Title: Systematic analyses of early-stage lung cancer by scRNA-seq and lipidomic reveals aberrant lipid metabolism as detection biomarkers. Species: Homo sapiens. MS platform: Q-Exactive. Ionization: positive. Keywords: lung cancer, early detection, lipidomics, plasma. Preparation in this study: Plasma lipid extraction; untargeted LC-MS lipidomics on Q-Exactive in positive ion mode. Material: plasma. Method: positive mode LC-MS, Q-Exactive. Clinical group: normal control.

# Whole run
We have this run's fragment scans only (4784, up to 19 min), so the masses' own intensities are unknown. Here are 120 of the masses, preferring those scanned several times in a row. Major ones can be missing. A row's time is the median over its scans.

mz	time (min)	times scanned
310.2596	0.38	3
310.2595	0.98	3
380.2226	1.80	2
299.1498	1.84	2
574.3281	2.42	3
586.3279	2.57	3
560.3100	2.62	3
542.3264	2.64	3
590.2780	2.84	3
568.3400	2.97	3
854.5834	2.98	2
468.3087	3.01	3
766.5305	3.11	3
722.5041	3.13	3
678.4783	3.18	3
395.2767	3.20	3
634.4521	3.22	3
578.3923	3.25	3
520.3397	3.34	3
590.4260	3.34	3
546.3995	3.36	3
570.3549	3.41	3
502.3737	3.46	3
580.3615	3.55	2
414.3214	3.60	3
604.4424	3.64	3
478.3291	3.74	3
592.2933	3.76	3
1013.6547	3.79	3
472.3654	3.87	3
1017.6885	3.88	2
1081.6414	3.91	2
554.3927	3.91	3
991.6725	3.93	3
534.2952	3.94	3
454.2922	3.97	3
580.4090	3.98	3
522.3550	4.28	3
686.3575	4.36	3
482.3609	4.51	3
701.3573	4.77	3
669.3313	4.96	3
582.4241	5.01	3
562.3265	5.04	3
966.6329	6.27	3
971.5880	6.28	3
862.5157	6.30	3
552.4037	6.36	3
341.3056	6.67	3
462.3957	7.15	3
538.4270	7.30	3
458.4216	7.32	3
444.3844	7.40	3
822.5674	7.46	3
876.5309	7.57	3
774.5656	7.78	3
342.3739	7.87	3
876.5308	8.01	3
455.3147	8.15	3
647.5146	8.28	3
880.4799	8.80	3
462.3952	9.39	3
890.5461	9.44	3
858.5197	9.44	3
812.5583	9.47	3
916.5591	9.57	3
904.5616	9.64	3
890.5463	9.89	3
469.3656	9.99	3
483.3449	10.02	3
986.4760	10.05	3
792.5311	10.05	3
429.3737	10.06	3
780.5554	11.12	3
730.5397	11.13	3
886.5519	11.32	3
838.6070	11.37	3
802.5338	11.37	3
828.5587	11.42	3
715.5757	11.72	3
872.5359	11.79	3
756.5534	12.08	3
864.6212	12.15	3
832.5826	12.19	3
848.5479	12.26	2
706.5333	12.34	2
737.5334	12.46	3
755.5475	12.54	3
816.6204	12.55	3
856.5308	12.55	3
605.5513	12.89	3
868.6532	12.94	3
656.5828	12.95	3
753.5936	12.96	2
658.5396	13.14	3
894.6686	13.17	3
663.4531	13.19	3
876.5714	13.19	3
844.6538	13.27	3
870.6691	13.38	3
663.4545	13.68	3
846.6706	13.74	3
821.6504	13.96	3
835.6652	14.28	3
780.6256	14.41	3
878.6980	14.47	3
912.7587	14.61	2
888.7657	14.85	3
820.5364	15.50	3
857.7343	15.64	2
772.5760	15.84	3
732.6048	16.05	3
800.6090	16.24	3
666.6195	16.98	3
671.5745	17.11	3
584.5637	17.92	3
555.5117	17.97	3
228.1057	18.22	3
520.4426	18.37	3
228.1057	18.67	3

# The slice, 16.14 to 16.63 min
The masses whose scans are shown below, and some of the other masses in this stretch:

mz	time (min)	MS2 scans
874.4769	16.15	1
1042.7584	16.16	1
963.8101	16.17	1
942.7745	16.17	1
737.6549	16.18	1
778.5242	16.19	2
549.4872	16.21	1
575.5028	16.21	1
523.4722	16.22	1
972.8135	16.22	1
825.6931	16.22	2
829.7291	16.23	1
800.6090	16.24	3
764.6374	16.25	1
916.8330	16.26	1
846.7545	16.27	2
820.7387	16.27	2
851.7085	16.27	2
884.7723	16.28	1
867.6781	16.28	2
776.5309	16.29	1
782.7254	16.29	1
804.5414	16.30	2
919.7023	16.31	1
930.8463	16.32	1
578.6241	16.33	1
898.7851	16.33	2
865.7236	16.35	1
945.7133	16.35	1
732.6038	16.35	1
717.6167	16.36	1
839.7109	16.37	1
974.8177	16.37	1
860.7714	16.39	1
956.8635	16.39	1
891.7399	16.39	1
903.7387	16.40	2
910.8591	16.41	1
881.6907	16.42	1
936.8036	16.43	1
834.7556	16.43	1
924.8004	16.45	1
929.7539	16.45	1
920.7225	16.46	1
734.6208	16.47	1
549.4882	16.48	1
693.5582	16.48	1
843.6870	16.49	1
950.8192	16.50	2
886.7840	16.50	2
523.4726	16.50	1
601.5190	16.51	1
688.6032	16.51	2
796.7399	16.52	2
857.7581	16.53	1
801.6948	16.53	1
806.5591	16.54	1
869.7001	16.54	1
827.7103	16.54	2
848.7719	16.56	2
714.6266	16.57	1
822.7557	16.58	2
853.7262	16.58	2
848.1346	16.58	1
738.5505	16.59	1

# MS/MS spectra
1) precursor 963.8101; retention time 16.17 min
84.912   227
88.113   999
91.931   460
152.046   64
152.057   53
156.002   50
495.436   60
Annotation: Ion formula C61H107N2O6+; adduct and structure open. This ion alone may not settle the call.
Peak assignments: 88.113 C5H14N+ | 152.057 C4H10NO5+ | 495.436 C33H55N2O+

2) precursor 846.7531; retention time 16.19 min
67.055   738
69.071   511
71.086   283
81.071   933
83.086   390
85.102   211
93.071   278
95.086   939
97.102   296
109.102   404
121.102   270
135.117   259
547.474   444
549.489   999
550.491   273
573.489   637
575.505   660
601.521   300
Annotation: [M+NH4]+ of TG 50:3, C53H96O6 (rule-based lipid annotation). Only the total of carbons and double bonds is known.
Peak assignments: 67.055 C5H7+ | 69.071 C5H9+ | 71.086 C5H11+ | 81.071 C6H9+ | 83.086 C6H11+ | 85.102 C6H13+ | 93.071 C7H9+ | 95.086 C7H11+ | 97.102 C7H13+ | 109.102 C8H13+ | 121.102 C9H13+ | 135.117 C10H15+ | 547.474 C35H63O4+ | 549.489 C35H65O4+ | 573.489 C37H65O4+ | 575.505 C37H67O4+ | 601.521 C39H69O4+

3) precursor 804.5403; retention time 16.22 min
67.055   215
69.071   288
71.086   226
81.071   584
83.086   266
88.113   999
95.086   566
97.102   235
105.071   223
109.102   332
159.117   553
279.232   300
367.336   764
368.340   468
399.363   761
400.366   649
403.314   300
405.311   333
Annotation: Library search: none. No confident formula. By mass alone: 109.102 C8H13+, 105.071 C8H9+, 97.102 C7H13+, 95.086 C7H11+, 88.113 C5H14N+, 83.086 C6H11+, 81.071 C6H9+, 71.086 C5H11+, 69.071 C5H9+, 67.055 C5H7+.

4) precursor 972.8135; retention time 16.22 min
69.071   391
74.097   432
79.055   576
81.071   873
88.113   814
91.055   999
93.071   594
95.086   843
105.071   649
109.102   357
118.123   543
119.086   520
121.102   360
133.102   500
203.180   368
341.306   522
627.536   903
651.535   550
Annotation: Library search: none. No confident formula. By mass alone: 133.102 C10H13+, 121.102 C9H13+, 119.086 C9H11+, 118.123 C6H16NO+, 109.102 C8H13+, 105.071 C8H9+, 95.086 C7H11+, 93.071 C7H9+, 91.055 C7H7+, 88.113 C5H14N+, 81.071 C6H9+, 79.055 C6H7+, 74.097 C4H12N+, 69.071 C5H9+. Commonly read as 91.055 (benzyl or tropylium), though other structures fit.

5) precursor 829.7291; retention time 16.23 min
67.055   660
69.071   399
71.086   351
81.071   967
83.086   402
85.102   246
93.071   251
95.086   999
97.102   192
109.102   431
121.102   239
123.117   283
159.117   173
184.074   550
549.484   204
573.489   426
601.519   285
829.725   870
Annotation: Comes out with scan 2, and together they fit one molecule, C53H96O6, as [M+NH4]+ there and [M+H]+ here. That would make the ion C53H97O6+.
Peak assignments: 67.055 C5H7+ | 69.071 C5H9+ | 71.086 C5H11+ | 81.071 C6H9+ | 83.086 C6H11+ | 85.102 C6H13+ | 93.071 C7H9+ | 95.086 C7H11+ | 97.102 C7H13+ | 109.102 C8H13+ | 121.102 C9H13+ | 123.117 C9H15+ | 159.117 C12H15+ | 573.489 C37H65O4+ | 601.519 C39H69O4+ | 829.725 precursor

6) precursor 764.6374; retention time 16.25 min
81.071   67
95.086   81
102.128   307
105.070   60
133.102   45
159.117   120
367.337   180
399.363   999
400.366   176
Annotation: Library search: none. No confident formula. By mass alone: 105.070 C8H9+, 102.128 C6H16N+, 95.086 C7H11+, 81.071 C6H9+.

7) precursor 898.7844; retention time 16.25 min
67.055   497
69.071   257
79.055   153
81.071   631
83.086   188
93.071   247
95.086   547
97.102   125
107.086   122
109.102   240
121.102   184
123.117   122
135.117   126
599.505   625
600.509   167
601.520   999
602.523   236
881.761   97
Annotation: Level 3: TG 54:5 | C57H100O6 | [M+NH4]+.
Peak assignments: 67.055 C5H7+ | 69.071 C5H9+ | 79.055 C6H7+ | 81.071 C6H9+ | 83.086 C6H11+ | 93.071 C7H9+ | 95.086 C7H11+ | 97.102 C7H13+ | 107.086 C8H11+ | 109.102 C8H13+ | 121.102 C9H13+ | 123.117 C9H15+ | 135.117 C10H15+ | 599.505 C39H67O4+ | 601.520 C39H69O4+ | 881.761 C57H101O6+ (loss of NH3)

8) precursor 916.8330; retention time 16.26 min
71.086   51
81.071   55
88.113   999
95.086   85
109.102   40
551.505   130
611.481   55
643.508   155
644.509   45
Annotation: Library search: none. No confident formula. By mass alone: 95.086 C7H11+, 88.113 C5H14N+, 81.071 C6H9+, 71.086 C5H11+.

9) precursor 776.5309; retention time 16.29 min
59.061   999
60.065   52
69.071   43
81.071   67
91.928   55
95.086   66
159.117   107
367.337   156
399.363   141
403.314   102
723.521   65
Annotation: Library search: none. No confident formula. By mass alone: 95.086 C7H11+, 81.071 C6H9+, 59.061 C2H7N2+.

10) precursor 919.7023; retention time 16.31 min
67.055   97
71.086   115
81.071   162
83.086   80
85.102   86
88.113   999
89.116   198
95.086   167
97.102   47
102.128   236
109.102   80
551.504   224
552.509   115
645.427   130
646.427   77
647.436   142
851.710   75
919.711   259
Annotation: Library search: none. No confident formula. By mass alone: 109.102 C8H13+, 102.128 C6H16N+, 95.086 C7H11+, 88.113 C5H14N+, 85.102 C6H13+, 83.086 C6H11+, 81.071 C6H9+, 71.086 C5H11+, 67.055 C5H7+.

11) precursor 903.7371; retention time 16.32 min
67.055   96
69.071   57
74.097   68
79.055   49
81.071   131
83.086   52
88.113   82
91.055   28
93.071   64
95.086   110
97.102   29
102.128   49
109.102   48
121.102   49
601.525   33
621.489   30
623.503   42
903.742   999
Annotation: Comes out with scan 7, and the two masses fit one molecule, C57H100O6, as [M+NH4]+ there and [M+Na]+ here. So this ion is probably C57H100NaO6+.
Peak assignments: 67.055 C5H7+ | 69.071 C5H9+ | 79.055 C6H7+ | 81.071 C6H9+ | 83.086 C6H11+ | 91.055 C7H7+ | 93.071 C7H9+ | 95.086 C7H11+ | 97.102 C7H13+ | 109.102 C8H13+ | 121.102 C9H13+ | 903.742 precursor

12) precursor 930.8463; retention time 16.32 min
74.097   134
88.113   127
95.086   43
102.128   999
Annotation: Best ion formula, uncertain: C59H112NO6+. Class: Glycerolipids. This scan alone may not settle the call.
Peak assignments: 95.086 C7H11+

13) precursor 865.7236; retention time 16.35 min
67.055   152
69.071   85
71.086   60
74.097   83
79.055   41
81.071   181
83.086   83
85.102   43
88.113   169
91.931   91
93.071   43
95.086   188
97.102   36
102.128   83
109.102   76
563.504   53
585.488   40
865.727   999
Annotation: C54H98NaO6+; most likely C54H98O6 as [M+Na]+. No structure assigned. Class: Glycerolipids.
Peak assignments: 67.055 C5H7+ | 69.071 C5H9+ | 71.086 C5H11+ | 79.055 C6H7+ | 81.071 C6H9+ | 83.086 C6H11+ | 85.102 C6H13+ | 93.071 C7H9+ | 95.086 C7H11+ | 97.102 C7H13+ | 109.102 C8H13+ | 865.727 precursor

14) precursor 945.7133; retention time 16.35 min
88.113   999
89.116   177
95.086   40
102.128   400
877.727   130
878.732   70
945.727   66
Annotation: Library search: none. No confident formula. By mass alone: 102.128 C6H16N+, 88.113 C5H14N+.

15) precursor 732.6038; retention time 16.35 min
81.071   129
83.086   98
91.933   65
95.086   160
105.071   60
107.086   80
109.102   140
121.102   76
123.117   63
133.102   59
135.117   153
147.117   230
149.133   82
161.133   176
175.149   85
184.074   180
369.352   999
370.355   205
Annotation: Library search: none. No confident formula. By mass alone: 133.102 C10H13+, 123.117 C9H15+, 121.102 C9H13+, 109.102 C8H13+, 107.086 C8H11+, 105.071 C8H9+, 95.086 C7H11+, 83.086 C6H11+, 81.071 C6H9+.

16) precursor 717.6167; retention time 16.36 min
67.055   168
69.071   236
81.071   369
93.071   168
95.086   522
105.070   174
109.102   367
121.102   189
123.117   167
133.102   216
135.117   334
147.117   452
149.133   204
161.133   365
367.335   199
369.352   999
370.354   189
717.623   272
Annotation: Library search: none. Formula candidates: C49H81O3+, score 0.43. By mass alone: 135.117 C10H15+, 133.102 C10H13+, 123.117 C9H15+, 121.102 C9H13+, 109.102 C8H13+, 105.070 C8H9+, 95.086 C7H11+, 93.071 C7H9+, 81.071 C6H9+, 69.071 C5H9+, 67.055 C5H7+.

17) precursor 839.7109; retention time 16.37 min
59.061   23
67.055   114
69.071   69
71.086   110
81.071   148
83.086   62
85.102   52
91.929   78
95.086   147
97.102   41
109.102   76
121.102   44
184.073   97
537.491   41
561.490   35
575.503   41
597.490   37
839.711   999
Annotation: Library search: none. No confident formula. By mass alone: 121.102 C9H13+, 109.102 C8H13+, 97.102 C7H13+, 95.086 C7H11+, 85.102 C6H13+, 83.086 C6H11+, 81.071 C6H9+, 71.086 C5H11+, 69.071 C5H9+, 67.055 C5H7+, 59.061 C2H7N2+.

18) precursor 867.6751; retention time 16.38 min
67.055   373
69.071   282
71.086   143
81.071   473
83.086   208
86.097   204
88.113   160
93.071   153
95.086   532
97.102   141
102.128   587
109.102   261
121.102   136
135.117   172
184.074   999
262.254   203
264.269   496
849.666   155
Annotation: Appears at about the same time as scan 2, and together they fit one molecule, C53H96O6, as [M+NH4]+ there and [M+K]+ here. Without that clue: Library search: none. No confident formula. Losses from the precursor: H2O to 849.666. By mass alone: 135.117 C10H15+, 121.102 C9H13+, 109.102 C8H13+, 102.128 C6H16N+, 97.102 C7H13+, 95.086 C7H11+, 93.071 C7H9+, 88.113 C5H14N+, 86.097 C5H12N+, 83.086 C6H11+, 81.071 C6H9+, 71.086 C5H11+, 69.071 C5H9+, 67.055 C5H7+.

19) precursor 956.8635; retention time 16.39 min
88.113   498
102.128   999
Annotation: Best ion formula, uncertain: C61H114NO6+. This scan alone may not settle the call.

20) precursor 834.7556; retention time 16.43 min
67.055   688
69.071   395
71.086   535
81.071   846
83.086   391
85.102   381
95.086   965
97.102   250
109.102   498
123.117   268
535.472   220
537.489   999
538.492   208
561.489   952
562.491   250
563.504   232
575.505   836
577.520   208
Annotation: Lipid: TG 49:2 (C52H96O6, [M+NH4]+). Only the total of carbons and double bonds is known.
Peak assignments: 67.055 C5H7+ | 69.071 C5H9+ | 71.086 C5H11+ | 81.071 C6H9+ | 83.086 C6H11+ | 85.102 C6H13+ | 95.086 C7H11+ | 97.102 C7H13+ | 109.102 C8H13+ | 123.117 C9H15+ | 535.472 C34H63O4+ | 537.489 C34H65O4+ | 561.489 C36H65O4+ | 563.504 C36H67O4+ | 575.505 C37H67O4+ | 577.520 C37H69O4+

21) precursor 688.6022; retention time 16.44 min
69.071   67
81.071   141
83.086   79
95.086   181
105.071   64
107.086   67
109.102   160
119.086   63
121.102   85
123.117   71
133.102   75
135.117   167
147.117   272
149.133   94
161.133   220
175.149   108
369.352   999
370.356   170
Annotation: Lipid: CE 20:5 (C47H74O2, [M+NH4]+). Double-bond position and branching are not determined.
Peak assignments: 69.071 C5H9+ | 81.071 C6H9+ | 83.086 C6H11+ | 95.086 C7H11+ | 105.071 C8H9+ | 107.086 C8H11+ | 109.102 C8H13+ | 119.086 C9H11+ | 121.102 C9H13+ | 123.117 C9H15+ | 133.102 C10H13+ | 135.117 C10H15+ | 147.117 C11H15+ | 149.133 C11H17+ | 161.133 C12H17+ | 175.149 C13H19+ | 369.352 C27H45+

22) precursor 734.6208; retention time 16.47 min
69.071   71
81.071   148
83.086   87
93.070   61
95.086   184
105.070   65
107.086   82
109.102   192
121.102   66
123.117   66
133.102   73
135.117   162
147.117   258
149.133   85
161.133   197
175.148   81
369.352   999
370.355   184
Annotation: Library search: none. No confident formula. By mass alone: 133.102 C10H13+, 123.117 C9H15+, 121.102 C9H13+, 109.102 C8H13+, 107.086 C8H11+, 105.070 C8H9+, 95.086 C7H11+, 93.070 C7H9+, 83.086 C6H11+, 81.071 C6H9+, 69.071 C5H9+.

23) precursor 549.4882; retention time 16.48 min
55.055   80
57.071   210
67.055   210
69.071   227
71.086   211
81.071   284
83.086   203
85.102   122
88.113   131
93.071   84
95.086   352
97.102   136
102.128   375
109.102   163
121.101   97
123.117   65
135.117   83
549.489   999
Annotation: Ion formula C35H65O4+; adduct and structure open. Class: Glycerolipids.
Peak assignments: 55.055 C4H7+ | 57.071 C4H9+ | 67.055 C5H7+ | 69.071 C5H9+ | 71.086 C5H11+ | 81.071 C6H9+ | 83.086 C6H11+ | 85.102 C6H13+ | 93.071 C7H9+ | 95.086 C7H11+ | 97.102 C7H13+ | 109.102 C8H13+ | 121.101 C9H13+ | 123.117 C9H15+ | 135.117 C10H15+ | 549.489 precursor

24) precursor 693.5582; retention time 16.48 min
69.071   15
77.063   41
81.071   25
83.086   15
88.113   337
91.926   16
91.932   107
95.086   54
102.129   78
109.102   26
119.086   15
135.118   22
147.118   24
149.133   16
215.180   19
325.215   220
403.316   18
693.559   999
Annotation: Comes out with scan 21, and the two masses fit one molecule, C47H74O2, as [M+NH4]+ there and [M+Na]+ here. That would make the ion C47H74NaO2+.

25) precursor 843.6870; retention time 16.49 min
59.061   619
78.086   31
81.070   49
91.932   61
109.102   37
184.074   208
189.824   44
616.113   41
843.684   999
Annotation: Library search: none. No confident formula. By mass alone: 109.102 C8H13+, 81.070 C6H9+, 59.061 C2H7N2+.

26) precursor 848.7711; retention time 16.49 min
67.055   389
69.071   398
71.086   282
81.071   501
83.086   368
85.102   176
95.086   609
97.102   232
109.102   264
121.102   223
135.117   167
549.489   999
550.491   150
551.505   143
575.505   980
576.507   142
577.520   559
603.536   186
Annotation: triacylglycerol; TG 50:2; C53H98O6; [M+NH4]+.
Peak assignments: 67.055 C5H7+ | 69.071 C5H9+ | 71.086 C5H11+ | 81.071 C6H9+ | 83.086 C6H11+ | 85.102 C6H13+ | 95.086 C7H11+ | 97.102 C7H13+ | 109.102 C8H13+ | 121.102 C9H13+ | 135.117 C10H15+ | 549.489 C35H65O4+ | 551.505 C35H67O4+ | 575.505 C37H67O4+ | 577.520 C37H69O4+ | 603.536 C39H71O4+

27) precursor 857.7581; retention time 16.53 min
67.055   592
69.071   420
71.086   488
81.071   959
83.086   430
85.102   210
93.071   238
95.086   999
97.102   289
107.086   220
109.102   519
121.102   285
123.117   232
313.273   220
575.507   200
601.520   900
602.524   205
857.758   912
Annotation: C55H101O6+; most likely C55H100O6 as [M+H]+. No structure assigned.
Peak assignments: 67.055 C5H7+ | 69.071 C5H9+ | 71.086 C5H11+ | 81.071 C6H9+ | 83.086 C6H11+ | 85.102 C6H13+ | 93.071 C7H9+ | 95.086 C7H11+ | 97.102 C7H13+ | 107.086 C8H11+ | 109.102 C8H13+ | 121.102 C9H13+ | 123.117 C9H15+ | 313.273 C19H37O3+ | 575.507 C37H67O4+ | 601.520 C39H69O4+ | 857.758 precursor

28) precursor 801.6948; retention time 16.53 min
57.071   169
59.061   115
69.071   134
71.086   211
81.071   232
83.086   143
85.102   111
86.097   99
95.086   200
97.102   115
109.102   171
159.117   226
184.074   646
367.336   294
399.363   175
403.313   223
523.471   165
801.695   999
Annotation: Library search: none. No confident formula. By mass alone: 109.102 C8H13+, 97.102 C7H13+, 95.086 C7H11+, 86.097 C5H12N+, 85.102 C6H13+, 83.086 C6H11+, 81.071 C6H9+, 71.086 C5H11+, 69.071 C5H9+, 59.061 C2H7N2+, 57.071 C4H9+.

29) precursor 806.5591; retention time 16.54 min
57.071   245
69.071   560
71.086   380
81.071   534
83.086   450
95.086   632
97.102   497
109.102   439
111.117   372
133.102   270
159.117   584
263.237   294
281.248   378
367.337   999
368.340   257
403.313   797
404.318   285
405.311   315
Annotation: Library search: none. No confident formula. By mass alone: 133.102 C10H13+, 111.117 C8H15+, 109.102 C8H13+, 97.102 C7H13+, 95.086 C7H11+, 83.086 C6H11+, 81.071 C6H9+, 71.086 C5H11+, 69.071 C5H9+, 57.071 C4H9+.

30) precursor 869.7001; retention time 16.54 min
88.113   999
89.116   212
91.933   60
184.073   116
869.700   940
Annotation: Comes out with scan 26, and together they fit one molecule, C53H98O6, as [M+NH4]+ there and [M+K]+ here. The ion is then C53H98KO6+.

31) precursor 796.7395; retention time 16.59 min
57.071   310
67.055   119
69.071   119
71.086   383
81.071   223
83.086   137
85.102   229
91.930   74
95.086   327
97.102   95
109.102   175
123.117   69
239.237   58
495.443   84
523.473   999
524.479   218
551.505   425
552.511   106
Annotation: [M+NH4]+ of TG 46:0, C49H94O6 (rule-based lipid annotation).
Peak assignments: 57.071 C4H9+ | 67.055 C5H7+ | 69.071 C5H9+ | 71.086 C5H11+ | 81.071 C6H9+ | 83.086 C6H11+ | 85.102 C6H13+ | 95.086 C7H11+ | 97.102 C7H13+ | 109.102 C8H13+ | 123.117 C9H15+ | 239.237 C16H31O+ | 495.443 C31H59O4+ | 523.473 C33H63O4+ | 551.505 C35H67O4+

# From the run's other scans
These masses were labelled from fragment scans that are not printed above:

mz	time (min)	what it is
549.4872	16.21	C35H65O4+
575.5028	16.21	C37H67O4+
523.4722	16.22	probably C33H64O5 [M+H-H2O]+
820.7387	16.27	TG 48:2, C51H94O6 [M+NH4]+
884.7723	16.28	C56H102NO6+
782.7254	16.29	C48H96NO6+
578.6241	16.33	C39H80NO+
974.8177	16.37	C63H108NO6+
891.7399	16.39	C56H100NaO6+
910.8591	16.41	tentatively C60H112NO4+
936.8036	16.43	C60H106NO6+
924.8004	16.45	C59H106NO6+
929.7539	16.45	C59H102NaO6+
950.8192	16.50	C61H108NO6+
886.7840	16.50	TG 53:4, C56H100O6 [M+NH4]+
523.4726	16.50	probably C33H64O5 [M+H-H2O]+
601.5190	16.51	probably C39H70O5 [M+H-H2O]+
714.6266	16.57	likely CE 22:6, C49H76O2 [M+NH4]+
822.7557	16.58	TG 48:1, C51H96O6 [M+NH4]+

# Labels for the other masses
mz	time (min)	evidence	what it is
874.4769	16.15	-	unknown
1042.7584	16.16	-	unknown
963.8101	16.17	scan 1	probably C61H107N2O6+
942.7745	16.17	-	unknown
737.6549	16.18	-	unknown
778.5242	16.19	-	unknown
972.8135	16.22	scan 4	unknown
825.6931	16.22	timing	probably [M+Na]+ of the molecule that gives 820.7387 (TG 48:2)
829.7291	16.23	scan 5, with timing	probably [M+H]+ of the molecule that gives 846.7545 (TG 50:3)
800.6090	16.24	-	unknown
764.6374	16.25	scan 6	unknown
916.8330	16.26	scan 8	unknown
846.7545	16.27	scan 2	TG 50:3, C53H96O6 [M+NH4]+
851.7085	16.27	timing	probably [M+Na]+ of the molecule that gives 846.7545 (TG 50:3)
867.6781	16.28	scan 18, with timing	probably [M+K]+ of the molecule that gives 846.7545 (TG 50:3)
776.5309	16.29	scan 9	unknown
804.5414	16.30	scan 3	unknown
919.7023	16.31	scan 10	unknown
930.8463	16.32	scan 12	tentatively C59H112NO6+
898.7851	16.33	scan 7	TG 54:5, C57H100O6 [M+NH4]+
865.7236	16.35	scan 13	probably C54H98O6 [M+Na]+
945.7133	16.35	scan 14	unknown
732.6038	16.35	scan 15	unknown
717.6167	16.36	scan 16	unknown
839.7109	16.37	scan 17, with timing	probably [M+Na]+ of the molecule that gives 834.7556 (TG 49:2)
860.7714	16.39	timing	probably [M+NH4]+ of the molecule that gives 865.7236 (C54H98O6)
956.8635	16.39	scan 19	tentatively C61H114NO6+
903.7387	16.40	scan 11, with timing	probably [M+Na]+ of the molecule that gives 898.7851 (TG 54:5)
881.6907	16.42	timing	probably [M+K]+ of the molecule that gives 865.7236 (C54H98O6)
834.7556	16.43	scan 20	TG 49:2, C52H96O6 [M+NH4]+
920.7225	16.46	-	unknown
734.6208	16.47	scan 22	unknown
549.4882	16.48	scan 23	C35H65O4+
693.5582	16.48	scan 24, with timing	probably [M+Na]+ of the molecule that gives 688.6032 (CE 20:5)
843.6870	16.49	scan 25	unknown
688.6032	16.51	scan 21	CE 20:5, C47H74O2 [M+NH4]+
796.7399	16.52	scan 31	TG 46:0, C49H94O6 [M+NH4]+
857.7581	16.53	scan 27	probably C55H100O6 [M+H]+
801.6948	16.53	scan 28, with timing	probably [M+Na]+ of the molecule that gives 796.7399 (TG 46:0)
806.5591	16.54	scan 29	unknown
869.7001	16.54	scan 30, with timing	probably [M+K]+ of the molecule that gives 848.7719 (TG 50:2)
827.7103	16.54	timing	probably [M+Na]+ of the molecule that gives 822.7557 (TG 48:1)
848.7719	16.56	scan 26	TG 50:2, C53H98O6 [M+NH4]+
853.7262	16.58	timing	probably [M+Na]+ of the molecule that gives 848.7719 (TG 50:2)
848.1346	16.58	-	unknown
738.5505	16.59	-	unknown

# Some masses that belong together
- At 16.27 min, 4 masses probably come from one molecule, TG 50:3 (C53H96O6): 846.7545 [M+NH4]+, 829.7291 [M+H]+, 851.7085 [M+Na]+ and 867.6781 [M+K]+.
- At 16.27 min, 2 masses probably come from one molecule, TG 48:2 (C51H94O6): 820.7387 [M+NH4]+ and 825.6931 [M+Na]+.
- At 16.33 min, 2 masses probably come from one molecule, TG 54:5 (C57H100O6): 898.7851 [M+NH4]+ and 903.7387 [M+Na]+.
- At 16.35 min, 3 masses probably come from one molecule, C54H98O6: 865.7236 [M+Na]+, 860.7714 [M+NH4]+ and 881.6907 [M+K]+.
- At 16.43 min, 2 masses probably come from one molecule, TG 49:2 (C52H96O6): 834.7556 [M+NH4]+ and 839.7109 [M+Na]+.
- At 16.51 min, 2 masses probably come from one molecule, CE 20:5 (C47H74O2): 688.6032 [M+NH4]+ and 693.5582 [M+Na]+.
- At 16.52 min, 2 masses probably come from one molecule, TG 46:0 (C49H94O6): 796.7399 [M+NH4]+ and 801.6948 [M+Na]+.
- At 16.56 min, 3 masses probably come from one molecule, TG 50:2 (C53H98O6): 848.7719 [M+NH4]+, 853.7262 [M+Na]+ and 869.7001 [M+K]+.
- At 16.58 min, 2 masses probably come from one molecule, TG 48:1 (C51H96O6): 822.7557 [M+NH4]+ and 827.7103 [M+Na]+.